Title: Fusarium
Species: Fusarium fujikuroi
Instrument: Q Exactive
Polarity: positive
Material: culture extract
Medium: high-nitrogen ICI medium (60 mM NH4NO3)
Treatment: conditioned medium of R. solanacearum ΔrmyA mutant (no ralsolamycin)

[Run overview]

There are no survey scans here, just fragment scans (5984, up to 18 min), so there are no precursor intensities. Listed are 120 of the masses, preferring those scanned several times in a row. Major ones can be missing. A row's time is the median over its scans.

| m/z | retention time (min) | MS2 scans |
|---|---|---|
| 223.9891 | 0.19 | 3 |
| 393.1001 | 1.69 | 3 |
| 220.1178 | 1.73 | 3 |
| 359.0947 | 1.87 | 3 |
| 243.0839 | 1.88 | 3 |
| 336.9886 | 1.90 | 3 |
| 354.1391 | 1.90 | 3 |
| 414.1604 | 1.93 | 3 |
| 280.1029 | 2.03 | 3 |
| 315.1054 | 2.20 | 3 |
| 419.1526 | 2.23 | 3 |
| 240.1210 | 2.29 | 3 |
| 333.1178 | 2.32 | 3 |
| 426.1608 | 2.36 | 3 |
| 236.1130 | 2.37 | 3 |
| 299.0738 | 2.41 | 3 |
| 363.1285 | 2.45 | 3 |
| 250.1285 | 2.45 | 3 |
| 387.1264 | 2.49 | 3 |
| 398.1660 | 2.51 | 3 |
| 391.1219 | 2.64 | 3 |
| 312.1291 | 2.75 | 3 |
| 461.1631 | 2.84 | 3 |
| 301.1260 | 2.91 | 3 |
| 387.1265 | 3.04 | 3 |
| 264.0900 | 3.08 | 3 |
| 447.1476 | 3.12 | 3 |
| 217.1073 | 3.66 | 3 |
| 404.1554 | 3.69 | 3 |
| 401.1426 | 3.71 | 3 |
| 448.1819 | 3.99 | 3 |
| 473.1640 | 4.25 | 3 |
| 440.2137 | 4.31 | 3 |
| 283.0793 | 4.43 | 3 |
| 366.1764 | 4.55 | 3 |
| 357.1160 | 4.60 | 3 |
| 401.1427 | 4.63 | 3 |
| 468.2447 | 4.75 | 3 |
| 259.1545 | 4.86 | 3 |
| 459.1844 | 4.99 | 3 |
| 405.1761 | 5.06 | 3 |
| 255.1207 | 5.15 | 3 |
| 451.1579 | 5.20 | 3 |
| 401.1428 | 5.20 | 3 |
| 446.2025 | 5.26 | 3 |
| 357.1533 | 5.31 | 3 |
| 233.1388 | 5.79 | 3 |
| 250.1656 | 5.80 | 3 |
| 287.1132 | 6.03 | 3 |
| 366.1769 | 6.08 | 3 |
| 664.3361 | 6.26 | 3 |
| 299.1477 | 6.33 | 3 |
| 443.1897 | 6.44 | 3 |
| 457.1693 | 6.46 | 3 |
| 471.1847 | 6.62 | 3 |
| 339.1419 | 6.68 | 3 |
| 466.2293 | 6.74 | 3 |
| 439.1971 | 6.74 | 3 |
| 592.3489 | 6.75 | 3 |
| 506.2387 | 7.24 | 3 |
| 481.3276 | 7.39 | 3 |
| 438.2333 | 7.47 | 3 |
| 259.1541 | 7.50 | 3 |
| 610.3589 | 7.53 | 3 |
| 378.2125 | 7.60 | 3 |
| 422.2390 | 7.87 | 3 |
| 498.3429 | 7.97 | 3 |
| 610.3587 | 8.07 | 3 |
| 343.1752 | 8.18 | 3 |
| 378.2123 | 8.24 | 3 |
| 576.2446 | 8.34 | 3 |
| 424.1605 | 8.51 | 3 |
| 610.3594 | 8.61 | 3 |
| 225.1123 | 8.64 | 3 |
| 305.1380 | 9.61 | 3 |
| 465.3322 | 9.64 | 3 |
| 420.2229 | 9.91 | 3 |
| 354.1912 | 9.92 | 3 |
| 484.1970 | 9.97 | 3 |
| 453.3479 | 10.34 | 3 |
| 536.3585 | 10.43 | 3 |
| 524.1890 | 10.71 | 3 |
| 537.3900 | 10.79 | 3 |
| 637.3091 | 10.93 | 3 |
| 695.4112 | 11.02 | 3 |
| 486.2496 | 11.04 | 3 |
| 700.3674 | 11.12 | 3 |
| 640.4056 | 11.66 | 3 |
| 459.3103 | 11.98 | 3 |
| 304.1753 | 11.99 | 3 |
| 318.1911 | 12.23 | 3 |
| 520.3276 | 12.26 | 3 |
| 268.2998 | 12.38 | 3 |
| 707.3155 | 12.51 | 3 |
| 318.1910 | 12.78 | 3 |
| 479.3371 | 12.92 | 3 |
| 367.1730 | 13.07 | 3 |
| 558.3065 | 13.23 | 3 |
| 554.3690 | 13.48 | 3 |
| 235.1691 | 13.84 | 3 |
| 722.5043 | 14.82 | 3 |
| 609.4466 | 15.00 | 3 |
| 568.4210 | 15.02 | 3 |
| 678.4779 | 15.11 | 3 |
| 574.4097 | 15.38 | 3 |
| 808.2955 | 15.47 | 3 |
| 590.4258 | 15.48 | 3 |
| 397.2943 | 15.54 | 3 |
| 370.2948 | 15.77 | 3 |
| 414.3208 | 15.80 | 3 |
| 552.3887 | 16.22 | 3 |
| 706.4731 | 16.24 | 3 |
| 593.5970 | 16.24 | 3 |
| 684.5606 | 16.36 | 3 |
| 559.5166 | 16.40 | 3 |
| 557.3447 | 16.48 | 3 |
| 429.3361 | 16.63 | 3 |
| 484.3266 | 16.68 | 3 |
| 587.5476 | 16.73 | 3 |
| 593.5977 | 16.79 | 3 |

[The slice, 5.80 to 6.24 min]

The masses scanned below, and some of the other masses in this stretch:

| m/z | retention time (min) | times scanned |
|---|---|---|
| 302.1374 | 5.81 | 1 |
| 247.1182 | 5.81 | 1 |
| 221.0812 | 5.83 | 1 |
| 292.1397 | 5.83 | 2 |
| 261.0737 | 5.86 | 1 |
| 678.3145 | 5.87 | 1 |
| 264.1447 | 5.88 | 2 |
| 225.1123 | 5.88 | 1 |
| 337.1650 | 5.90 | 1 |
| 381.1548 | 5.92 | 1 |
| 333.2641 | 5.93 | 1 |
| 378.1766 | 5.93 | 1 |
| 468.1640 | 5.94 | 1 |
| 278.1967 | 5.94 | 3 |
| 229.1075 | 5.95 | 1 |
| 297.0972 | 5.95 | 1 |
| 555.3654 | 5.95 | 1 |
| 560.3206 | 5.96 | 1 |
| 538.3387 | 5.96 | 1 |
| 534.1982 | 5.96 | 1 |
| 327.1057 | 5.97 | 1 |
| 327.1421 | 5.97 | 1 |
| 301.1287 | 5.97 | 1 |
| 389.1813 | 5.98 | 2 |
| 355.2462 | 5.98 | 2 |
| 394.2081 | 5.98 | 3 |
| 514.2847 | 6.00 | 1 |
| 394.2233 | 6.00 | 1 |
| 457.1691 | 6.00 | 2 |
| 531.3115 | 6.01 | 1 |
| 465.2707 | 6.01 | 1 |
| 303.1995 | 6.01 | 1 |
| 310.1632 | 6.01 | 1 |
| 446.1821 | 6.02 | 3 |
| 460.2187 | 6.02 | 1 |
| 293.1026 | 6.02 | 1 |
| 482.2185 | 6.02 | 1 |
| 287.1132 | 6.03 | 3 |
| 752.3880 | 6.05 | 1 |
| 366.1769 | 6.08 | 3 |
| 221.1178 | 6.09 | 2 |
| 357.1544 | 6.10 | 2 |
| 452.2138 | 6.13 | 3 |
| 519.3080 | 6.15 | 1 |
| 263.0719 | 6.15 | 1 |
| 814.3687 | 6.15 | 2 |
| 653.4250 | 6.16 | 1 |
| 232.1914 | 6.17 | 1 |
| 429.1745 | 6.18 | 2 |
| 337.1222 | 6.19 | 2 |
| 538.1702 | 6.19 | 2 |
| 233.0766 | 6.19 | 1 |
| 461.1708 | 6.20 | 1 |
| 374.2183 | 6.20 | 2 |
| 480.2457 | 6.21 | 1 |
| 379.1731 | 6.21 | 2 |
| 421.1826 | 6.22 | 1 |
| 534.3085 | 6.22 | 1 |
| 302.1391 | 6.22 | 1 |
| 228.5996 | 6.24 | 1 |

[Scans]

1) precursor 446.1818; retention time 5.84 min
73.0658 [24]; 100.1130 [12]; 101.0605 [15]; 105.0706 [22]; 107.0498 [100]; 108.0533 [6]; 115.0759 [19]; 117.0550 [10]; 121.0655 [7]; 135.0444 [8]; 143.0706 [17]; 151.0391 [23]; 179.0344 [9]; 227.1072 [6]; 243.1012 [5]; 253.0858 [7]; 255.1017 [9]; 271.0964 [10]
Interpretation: Ion formula probably C23H28NO8+. Estimated probability 0.51.
Assigned peaks: 73.0658 = C4H9O+; 100.1130 = C6H14N+; 101.0605 = C5H9O2+; 105.0706 = C8H9+; 107.0498 = C7H7O+; 115.0759 = C6H11O2+; 117.0550 = C5H9O3+; 121.0655 = C8H9O+; 135.0444 = C8H7O2+; 151.0391 = C8H7O3+; 179.0344 = C9H7O4+; 227.1072 = C15H15O2+; 243.1012 = C15H15O3+; 253.0858 = C16H13O3+; 255.1017 = C16H15O3+; 271.0964 = C16H15O4+

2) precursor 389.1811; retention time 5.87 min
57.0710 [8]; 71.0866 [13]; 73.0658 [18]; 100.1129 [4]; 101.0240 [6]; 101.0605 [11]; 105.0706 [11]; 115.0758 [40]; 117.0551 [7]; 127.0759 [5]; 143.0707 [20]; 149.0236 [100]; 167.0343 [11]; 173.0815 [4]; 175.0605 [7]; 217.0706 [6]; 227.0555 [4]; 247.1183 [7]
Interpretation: Ranked ion formulas (unconfirmed): C18H29O9+, score 0.68; C19H25N4O5+, score 0.22. If right, neutral C18H28O9, [M+H]+. Assuming C18H29O9+: fragment formulas: 247.1183 C11H19O6+, 217.0706 C9H13O6+, 175.0605 C7H11O5+, 173.0815 C8H13O4+, 167.0343 C8H7O4+, 149.0236 C8H5O3+, 127.0759 C7H11O2+, 117.0551 C5H9O3+, 115.0758 C6H11O2+, 105.0706 C8H9+, 101.0605 C5H9O2+, 101.0240 C4H5O3+, 73.0658 C4H9O+, 71.0866 C5H11+, 57.0710 C4H9+.

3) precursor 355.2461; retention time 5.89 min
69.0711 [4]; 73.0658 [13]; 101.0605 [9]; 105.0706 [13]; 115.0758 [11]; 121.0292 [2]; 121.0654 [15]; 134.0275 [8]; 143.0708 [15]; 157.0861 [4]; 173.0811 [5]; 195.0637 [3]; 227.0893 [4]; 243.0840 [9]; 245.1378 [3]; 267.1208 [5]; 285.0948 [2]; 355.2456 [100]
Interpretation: Ranked ion formulas (unconfirmed): C20H35O5+, score 0.20. Fragments with one fitting formula: 105.0706 C8H9+, 101.0605 C5H9O2+, 73.0658 C4H9O+, 69.0711 C5H9+.

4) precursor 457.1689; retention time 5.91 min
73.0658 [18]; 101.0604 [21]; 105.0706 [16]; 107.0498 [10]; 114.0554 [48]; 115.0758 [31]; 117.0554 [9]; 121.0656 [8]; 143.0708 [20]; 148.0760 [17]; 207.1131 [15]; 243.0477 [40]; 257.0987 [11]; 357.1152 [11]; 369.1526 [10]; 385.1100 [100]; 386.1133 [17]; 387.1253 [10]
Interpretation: Fragments with one fitting formula: 121.0656 C8H9O+, 117.0554 C5H9O3+, 114.0554 C5H8NO2+, 105.0706 C8H9+, 101.0604 C5H9O2+, 73.0658 C4H9O+.

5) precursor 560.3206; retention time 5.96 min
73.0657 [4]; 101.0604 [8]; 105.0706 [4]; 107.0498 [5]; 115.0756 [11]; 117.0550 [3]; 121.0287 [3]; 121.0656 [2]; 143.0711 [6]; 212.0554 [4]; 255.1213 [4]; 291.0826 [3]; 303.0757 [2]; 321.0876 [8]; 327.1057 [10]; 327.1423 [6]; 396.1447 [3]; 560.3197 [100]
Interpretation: C29H47NNaO8+; most likely C29H47NO8 as [M+Na]+. No structure assigned. This ion alone may not settle the call. Estimated probability 0.89.
Assigned peaks: 73.0657 = C4H9O+; 101.0604 = C5H9O2+; 105.0706 = C8H9+; 107.0498 = C7H7O+; 115.0756 = C6H11O2+; 117.0550 = C5H9O3+; 121.0287 = C7H5O2+; 121.0656 = C8H9O+; 212.0554 = C9H10NO5+; 255.1213 = C11H20NaO5+; 327.1057 = C13H20NaO8+; 327.1423 = C14H24NaO7+; 560.3197 = precursor

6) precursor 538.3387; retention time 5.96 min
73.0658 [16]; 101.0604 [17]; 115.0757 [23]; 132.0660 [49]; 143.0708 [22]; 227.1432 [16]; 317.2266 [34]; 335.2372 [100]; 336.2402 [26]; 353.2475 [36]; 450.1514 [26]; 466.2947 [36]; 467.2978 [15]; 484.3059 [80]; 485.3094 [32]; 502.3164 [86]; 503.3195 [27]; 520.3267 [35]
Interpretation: Appears at about the same time as scan 5, and the two masses fit one molecule, C29H47NO8, as [M+Na]+ there and [M+H]+ here. The ion is then C29H48NO8+.
Assigned peaks: 73.0658 = C4H9O+; 101.0604 = C5H9O2+; 115.0757 = C6H11O2+; 132.0660 = C5H10NO3+; 227.1432 = C16H19O+; 484.3059 = C29H42NO5+ (3 H2O lost); 502.3164 = C29H44NO6+ (2 H2O lost); 520.3267 = C29H46NO7+ (H2O lost)

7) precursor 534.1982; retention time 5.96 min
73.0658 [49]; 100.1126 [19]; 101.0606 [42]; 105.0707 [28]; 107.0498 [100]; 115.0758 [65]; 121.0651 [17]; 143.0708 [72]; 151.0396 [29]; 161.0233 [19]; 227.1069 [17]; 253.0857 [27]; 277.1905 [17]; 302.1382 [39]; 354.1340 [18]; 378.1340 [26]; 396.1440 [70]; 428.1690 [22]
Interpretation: Ranked ion formulas (unconfirmed): C26H32NO11+, score 0.23. Fragments with one fitting formula: 105.0707 C8H9+, 101.0606 C5H9O2+, 100.1126 C6H14N+, 73.0658 C4H9O+.

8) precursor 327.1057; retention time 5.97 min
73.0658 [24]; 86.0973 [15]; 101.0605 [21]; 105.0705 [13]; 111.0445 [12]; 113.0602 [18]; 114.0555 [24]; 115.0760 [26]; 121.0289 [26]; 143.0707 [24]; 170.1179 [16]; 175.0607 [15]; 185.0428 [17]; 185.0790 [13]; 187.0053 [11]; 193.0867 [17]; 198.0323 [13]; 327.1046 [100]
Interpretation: Fragments with one fitting formula: 114.0555 C5H8NO2+, 105.0705 C8H9+, 101.0605 C5H9O2+, 86.0973 C5H12N+, 73.0658 C4H9O+. Commonly read as 86.0973 (leucine or isoleucine immonium), though other structures fit.

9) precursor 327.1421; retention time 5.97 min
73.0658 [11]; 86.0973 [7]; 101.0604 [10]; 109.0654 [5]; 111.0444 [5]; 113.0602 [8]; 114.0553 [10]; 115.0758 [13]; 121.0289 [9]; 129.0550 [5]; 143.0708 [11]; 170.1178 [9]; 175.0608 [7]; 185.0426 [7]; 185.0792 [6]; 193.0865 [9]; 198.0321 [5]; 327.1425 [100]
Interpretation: Fragments with one fitting formula: 114.0553 C5H8NO2+, 101.0604 C5H9O2+, 86.0973 C5H12N+, 73.0658 C4H9O+. Commonly read as 86.0973 (leucine or isoleucine immonium), though other structures fit.

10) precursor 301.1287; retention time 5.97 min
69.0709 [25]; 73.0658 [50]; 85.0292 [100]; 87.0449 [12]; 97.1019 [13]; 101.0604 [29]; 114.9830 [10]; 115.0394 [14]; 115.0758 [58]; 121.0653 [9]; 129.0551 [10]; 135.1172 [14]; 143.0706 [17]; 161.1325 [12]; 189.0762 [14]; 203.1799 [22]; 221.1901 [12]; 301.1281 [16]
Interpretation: Ranked ion formulas (unconfirmed): C14H21O7+, score 0.67; C15H17N4O3+, score 0.13. If right, neutral C14H20O7, [M+H]+. Assuming C14H21O7+: peaks explained: 189.0762 C8H13O5+, 161.1325 C12H17+, 135.1172 C10H15+, 129.0551 C6H9O3+, 121.0653 C8H9O+, 115.0758 C6H11O2+, 115.0394 C5H7O3+, 101.0604 C5H9O2+, 97.1019 C7H13+, 87.0449 C4H7O2+, 85.0292 C4H5O2+, 73.0658 C4H9O+, 69.0709 C5H9+.

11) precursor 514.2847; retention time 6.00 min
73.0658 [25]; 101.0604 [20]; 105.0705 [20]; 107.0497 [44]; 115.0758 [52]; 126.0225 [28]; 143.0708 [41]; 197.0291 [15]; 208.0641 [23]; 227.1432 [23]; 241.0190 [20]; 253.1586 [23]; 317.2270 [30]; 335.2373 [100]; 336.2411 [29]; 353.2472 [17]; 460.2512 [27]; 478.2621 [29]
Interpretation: Tentatively 7-oxo-taurodeoxycholate, CC(CCC(=O)NCCS(=O)(=O)O)C1CCC2C3C(=O)CC4CC(O)CCC4(C)C3CC(O)C12C or a related isomer (C26H43NO7S, [M+H]+). Estimated probability 0.50.
Assigned peaks: 73.0658 = C4H9O+; 101.0604 = C5H9O2+; 105.0705 = C8H9+; 107.0497 = C7H7O+; 115.0758 = C6H11O2+; 126.0225 = C2H8NO3S+; 197.0291 = C12H7NS+•; 208.0641 = C7H14NO4S+; 227.1432 = C16H19O+; 241.0190 = C10H9O5S+; 253.1586 = C18H21O+; 317.2270 = C24H29+; 335.2373 = C24H31O+; 353.2472 = C24H33O2+; 478.2621 = C26H40NO5S+ (2 H2O lost)
Ranked candidates for C26H43NO7S [M+H]+: 7-oxo-taurodeoxycholate, CC(CCC(=O)NCCS(=O)(=O)O)C1CCC2C3C(=O)CC4CC(O)CCC4(C)C3CC(O)C12C 10%; not listed 90%

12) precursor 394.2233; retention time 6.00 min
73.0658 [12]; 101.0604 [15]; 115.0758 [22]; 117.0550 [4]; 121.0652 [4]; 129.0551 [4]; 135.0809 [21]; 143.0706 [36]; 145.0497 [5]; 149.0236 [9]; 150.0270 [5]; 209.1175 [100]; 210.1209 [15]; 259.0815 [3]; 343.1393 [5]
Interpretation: Likely Bisphenol A bis(2,3-dihydroxypropyl) ether, CC(C)(c1ccc(OCC(O)CO)cc1)c1ccc(OCC(O)CO)cc1 or a close isomer (C21H28O6, [M+NH4]+). Estimated probability 0.80. Class: Benzene and substituted derivatives.
Assigned peaks: 73.0658 = C4H9O+; 101.0604 = C5H9O2+; 115.0758 = C6H11O2+; 121.0652 = C8H9O+; 129.0551 = C6H9O3+; 135.0809 = C9H11O+; 145.0497 = C6H9O4+; 149.0236 = C8H5O3+; 209.1175 = C12H17O3+
Ranked candidates for C21H28O6 [M+NH4]+: Bisphenol A bis(2,3-dihydroxypropyl) ether, CC(C)(c1ccc(OCC(O)CO)cc1)c1ccc(OCC(O)CO)cc1 18%; not listed 82%

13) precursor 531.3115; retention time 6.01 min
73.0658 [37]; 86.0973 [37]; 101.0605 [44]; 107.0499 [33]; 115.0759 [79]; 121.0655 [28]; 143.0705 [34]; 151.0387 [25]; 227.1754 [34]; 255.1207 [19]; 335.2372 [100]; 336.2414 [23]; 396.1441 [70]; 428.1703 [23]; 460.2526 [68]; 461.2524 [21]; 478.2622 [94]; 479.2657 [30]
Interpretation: Elutes with scan 11, and together they fit one molecule, C26H43NO7S, as [M+H]+ there and [M+NH4]+ here. The ion is then C26H47N2O7S+.
Assigned peaks: 73.0658 = C4H9O+; 86.0973 = C5H12N+; 101.0605 = C5H9O2+; 107.0499 = C7H7O+; 115.0759 = C6H11O2+; 121.0655 = C8H9O+; 151.0387 = C8H7O3+; 227.1754 = C12H23N2O2+; 460.2526 = C26H38NO4S+; 478.2622 = C26H40NO5S+ (2 H2O + NH3 lost)
Ranked candidates for C26H43NO7S [M+NH4]+: CC(CCC(=O)NCCS(=O)(=O)O)C1CCC2C3C(=O)C(O)C4CC(O)CCC4(C)C3CCC12C (in silico) 8%; 7-oxo-taurodeoxycholate, CC(CCC(=O)NCCS(=O)(=O)O)C1CCC2C3C(=O)CC4CC(O)CCC4(C)C3CC(O)C12C 8%; not listed 84%

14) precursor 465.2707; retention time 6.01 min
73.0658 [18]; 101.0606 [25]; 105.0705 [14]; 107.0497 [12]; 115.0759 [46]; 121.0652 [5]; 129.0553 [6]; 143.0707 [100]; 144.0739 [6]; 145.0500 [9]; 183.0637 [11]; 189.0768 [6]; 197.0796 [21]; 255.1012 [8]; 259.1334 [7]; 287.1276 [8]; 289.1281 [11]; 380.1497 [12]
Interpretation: Fragments with one fitting formula: 105.0705 C8H9+, 101.0606 C5H9O2+, 73.0658 C4H9O+.

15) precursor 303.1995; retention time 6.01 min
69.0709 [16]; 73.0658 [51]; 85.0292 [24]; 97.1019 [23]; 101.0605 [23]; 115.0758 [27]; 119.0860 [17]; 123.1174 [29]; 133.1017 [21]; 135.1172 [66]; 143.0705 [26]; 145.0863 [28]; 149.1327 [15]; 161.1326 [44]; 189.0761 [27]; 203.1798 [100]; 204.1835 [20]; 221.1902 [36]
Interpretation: Ranked ion formulas (unconfirmed): C16H31O3S+, score 0.74. Assuming C16H31O3S+: fragment formulas: 221.1902 C15H25O+, 203.1798 C15H23+, 161.1326 C12H17+, 149.1327 C11H17+, 145.0863 C7H13O3+, 135.1172 C10H15+, 133.1017 C10H13+, 123.1174 C9H15+, 119.0860 C9H11+, 115.0758 C6H11O2+, 101.0605 C5H9O2+, 97.1019 C7H13+, 85.0292 C4H5O2+, 73.0658 C4H9O+, 69.0709 C5H9+.

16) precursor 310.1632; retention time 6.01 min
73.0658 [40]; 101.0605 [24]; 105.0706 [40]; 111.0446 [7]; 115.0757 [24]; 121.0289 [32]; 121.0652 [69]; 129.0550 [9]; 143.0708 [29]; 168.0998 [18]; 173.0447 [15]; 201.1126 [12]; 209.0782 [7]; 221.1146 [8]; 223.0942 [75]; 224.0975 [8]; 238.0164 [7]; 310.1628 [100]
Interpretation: Fragments with one fitting formula: 105.0706 C8H9+, 101.0605 C5H9O2+, 73.0658 C4H9O+.

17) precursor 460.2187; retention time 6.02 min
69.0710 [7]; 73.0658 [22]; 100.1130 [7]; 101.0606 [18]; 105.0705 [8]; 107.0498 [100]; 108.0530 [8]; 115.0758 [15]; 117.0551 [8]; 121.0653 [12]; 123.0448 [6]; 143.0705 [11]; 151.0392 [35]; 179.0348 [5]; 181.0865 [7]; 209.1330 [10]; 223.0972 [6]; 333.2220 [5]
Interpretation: Ranked ion formulas (unconfirmed): C21H34NO10+, score 0.50. Fragments with one fitting formula: 123.0448 C7H7O2+, 117.0551 C5H9O3+, 107.0498 C7H7O+, 105.0705 C8H9+, 101.0606 C5H9O2+, 100.1130 C6H14N+, 73.0658 C4H9O+, 69.0710 C5H9+.

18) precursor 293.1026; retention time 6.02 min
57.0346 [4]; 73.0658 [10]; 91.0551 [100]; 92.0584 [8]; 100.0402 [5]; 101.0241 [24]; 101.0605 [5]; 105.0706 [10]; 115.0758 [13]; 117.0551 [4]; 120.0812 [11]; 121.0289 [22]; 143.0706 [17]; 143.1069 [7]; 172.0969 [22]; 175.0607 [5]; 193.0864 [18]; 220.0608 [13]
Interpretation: Fragments with one fitting formula: 120.0812 C8H10N+, 105.0706 C8H9+, 101.0241 C4H5O3+, 100.0402 C4H6NO2+, 91.0551 C7H7+, 73.0658 C4H9O+. Commonly read as 91.0551 (benzyl or tropylium), though other structures fit.

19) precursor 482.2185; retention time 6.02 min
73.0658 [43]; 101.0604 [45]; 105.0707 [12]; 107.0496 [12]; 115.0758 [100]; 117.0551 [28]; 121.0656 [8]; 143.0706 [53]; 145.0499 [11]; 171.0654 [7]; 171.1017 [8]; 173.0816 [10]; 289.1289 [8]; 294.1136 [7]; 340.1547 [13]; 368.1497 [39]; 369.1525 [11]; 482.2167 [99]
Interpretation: Ranked ion formulas (unconfirmed): C27H32NO7+, score 0.51; C24H36NO7S+, score 0.17. Assuming C27H32NO7+: fragment formulas: 368.1497 C21H22NO5+, 340.1547 C20H22NO4+, 294.1136 C18H16NO3+, 289.1289 C13H21O7+, 173.0816 C8H13O4+, 171.1017 C9H15O3+, 171.0654 C8H11O4+, 145.0499 C6H9O4+, 121.0656 C8H9O+, 117.0551 C5H9O3+, 115.0758 C6H11O2+, 107.0496 C7H7O+, 105.0707 C8H9+, 101.0604 C5H9O2+, 73.0658 C4H9O+.

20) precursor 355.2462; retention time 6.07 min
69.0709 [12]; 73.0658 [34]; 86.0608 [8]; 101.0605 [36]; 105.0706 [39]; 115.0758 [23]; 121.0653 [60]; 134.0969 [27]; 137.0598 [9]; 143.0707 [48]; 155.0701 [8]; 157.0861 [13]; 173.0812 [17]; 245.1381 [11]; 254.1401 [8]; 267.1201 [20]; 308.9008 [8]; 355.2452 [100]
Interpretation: Fragments with one fitting formula: 134.0969 C9H12N+, 105.0706 C8H9+, 101.0605 C5H9O2+, 86.0608 C4H8NO+, 73.0658 C4H9O+, 69.0709 C5H9+.

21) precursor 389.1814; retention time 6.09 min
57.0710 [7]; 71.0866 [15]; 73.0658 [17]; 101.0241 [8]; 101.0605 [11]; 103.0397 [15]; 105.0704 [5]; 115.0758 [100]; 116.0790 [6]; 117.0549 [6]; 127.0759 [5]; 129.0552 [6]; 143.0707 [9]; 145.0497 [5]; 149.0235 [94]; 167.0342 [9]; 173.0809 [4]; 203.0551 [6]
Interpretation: Ranked ion formulas (unconfirmed): C18H29O9+, score 0.54; C19H25N4O5+, score 0.17. If right, neutral C18H28O9, [M+H]+. Assuming C18H29O9+: assigned product ions: 203.0551 C8H11O6+, 173.0809 C8H13O4+, 167.0342 C8H7O4+, 149.0235 C8H5O3+, 145.0497 C6H9O4+, 129.0552 C6H9O3+, 127.0759 C7H11O2+, 117.0549 C5H9O3+, 115.0758 C6H11O2+, 105.0704 C8H9+, 103.0397 C4H7O3+, 101.0605 C5H9O2+, 101.0241 C4H5O3+, 73.0658 C4H9O+, 71.0866 C5H11+, 57.0710 C4H9+.

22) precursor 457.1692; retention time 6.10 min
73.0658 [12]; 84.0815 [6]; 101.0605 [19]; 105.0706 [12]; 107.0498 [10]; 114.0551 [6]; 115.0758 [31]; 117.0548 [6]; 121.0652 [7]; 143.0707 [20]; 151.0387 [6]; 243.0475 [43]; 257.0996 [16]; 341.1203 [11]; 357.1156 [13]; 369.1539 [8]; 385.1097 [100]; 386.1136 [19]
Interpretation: Fragments with one fitting formula: 117.0548 C5H9O3+, 114.0551 C5H8NO2+, 105.0706 C8H9+, 101.0605 C5H9O2+, 84.0815 C5H10N+, 73.0658 C4H9O+.

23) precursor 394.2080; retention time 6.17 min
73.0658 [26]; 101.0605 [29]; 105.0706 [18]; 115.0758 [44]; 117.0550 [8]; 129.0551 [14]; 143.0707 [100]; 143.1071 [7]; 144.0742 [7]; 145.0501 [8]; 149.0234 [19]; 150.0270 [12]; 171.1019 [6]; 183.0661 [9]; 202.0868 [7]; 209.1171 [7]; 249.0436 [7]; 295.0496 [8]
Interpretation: Ion formula probably C17H32NO9+. Estimated probability 0.64.
Assigned peaks: 73.0658 = C4H9O+; 101.0605 = C5H9O2+; 105.0706 = C8H9+; 115.0758 = C6H11O2+; 117.0550 = C5H9O3+; 129.0551 = C6H9O3+; 143.1071 = C8H15O2+; 145.0501 = C6H9O4+; 149.0234 = C8H5O3+; 171.1019 = C9H15O3+; 183.0661 = C9H11O4+; 202.0868 = C12H12NO2+; 209.1171 = C12H17O3+

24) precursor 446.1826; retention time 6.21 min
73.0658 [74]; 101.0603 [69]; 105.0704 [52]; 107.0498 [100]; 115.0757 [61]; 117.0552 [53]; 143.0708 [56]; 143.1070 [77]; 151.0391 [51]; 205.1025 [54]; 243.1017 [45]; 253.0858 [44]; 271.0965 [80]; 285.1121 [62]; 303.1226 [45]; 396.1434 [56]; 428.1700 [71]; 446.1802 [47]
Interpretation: Ion formula probably C23H28NO8+. Estimated probability 0.57.
Assigned peaks: 73.0658 = C4H9O+; 101.0603 = C5H9O2+; 105.0704 = C8H9+; 107.0498 = C7H7O+; 115.0757 = C6H11O2+; 117.0552 = C5H9O3+; 143.1070 = C8H15O2+; 151.0391 = C8H7O3+; 205.1025 = C16H13+; 243.1017 = C15H15O3+; 253.0858 = C16H13O3+; 271.0965 = C16H15O4+; 285.1121 = C17H17O4+; 303.1226 = C17H19O5+; 396.1434 = C22H22NO6+; 428.1700 = C23H26NO7+ (H2O lost); 446.1802 = precursor

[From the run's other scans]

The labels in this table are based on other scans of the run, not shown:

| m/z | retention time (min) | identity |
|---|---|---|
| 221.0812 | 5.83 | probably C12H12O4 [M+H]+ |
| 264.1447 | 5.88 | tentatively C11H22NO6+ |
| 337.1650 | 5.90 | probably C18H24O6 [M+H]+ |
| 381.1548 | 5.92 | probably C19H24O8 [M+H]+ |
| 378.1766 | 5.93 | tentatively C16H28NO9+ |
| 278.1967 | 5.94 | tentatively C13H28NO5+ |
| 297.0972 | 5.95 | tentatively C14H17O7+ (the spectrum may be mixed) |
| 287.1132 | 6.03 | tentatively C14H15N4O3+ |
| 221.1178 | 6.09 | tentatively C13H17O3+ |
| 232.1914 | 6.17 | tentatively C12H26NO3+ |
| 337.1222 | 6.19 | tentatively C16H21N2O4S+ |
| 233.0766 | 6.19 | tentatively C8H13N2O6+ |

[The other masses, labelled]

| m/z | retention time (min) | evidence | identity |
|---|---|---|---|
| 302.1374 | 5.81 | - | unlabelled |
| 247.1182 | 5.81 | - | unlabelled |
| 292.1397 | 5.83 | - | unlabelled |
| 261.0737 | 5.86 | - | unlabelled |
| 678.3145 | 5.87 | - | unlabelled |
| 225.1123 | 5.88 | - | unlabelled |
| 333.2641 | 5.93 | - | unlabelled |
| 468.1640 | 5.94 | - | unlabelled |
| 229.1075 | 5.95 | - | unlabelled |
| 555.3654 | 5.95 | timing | probably [M+NH4]+ of the molecule that gives 538.3387 (C29H47NO8) |
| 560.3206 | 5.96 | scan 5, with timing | probably [M+Na]+ of the molecule that gives 538.3387 (C29H47NO8) |
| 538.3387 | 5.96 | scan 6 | probably C29H47NO8 [M+H]+ |
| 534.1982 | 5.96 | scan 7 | unlabelled |
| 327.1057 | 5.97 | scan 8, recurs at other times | unlabelled (perhaps background, or a peak's tail) |
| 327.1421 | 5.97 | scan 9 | unlabelled |
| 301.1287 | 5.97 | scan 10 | unlabelled |
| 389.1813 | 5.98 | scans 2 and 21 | unlabelled |
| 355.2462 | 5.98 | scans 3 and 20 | unlabelled |
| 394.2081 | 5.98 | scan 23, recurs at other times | tentatively C17H32NO9+ (perhaps background, or a peak's tail) |
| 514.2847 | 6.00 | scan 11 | tentatively 7-oxo-taurodeoxycholate or an isomer, C26H43NO7S [M+H]+ |
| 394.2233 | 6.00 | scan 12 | likely Bisphenol A bis(2,3-dihydroxypropyl) ether or an isomer, C21H28O6 [M+NH4]+, usually a lab contaminant |
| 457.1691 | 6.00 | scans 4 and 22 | unlabelled |
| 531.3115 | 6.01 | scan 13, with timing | probably [M+NH4]+ of the molecule that gives 514.2847 (tentatively 7-oxo-taurodeoxycholate or an isomer) |
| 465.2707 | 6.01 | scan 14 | unlabelled |
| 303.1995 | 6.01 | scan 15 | unlabelled |
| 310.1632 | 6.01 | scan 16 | unlabelled |
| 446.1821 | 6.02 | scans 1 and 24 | tentatively C23H28NO8+ |
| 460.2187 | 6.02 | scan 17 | unlabelled |
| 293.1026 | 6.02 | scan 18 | unlabelled |
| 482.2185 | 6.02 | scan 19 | unlabelled |
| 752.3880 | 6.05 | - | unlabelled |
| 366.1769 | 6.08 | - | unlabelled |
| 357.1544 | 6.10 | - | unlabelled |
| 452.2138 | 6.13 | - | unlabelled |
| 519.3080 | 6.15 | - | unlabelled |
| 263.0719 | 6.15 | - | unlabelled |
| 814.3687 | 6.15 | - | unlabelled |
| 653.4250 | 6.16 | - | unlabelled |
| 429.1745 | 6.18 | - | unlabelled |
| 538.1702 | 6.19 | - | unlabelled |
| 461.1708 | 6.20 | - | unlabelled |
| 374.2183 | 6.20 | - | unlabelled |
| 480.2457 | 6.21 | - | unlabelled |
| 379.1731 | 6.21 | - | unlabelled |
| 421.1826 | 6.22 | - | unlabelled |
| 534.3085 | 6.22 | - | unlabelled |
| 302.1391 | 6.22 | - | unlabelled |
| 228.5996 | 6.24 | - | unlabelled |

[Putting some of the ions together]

- At 5.96 min, 3 masses probably come from one molecule, C29H47NO8: 538.3387 [M+H]+, 560.3206 [M+Na]+ and 555.3654 [M+NH4]+.
- At 6.00 min, 2 masses probably come from one molecule, tentatively 7-oxo-taurodeoxycholate or an isomer (C26H43NO7S): 514.2847 [M+H]+ and 531.3115 [M+NH4]+.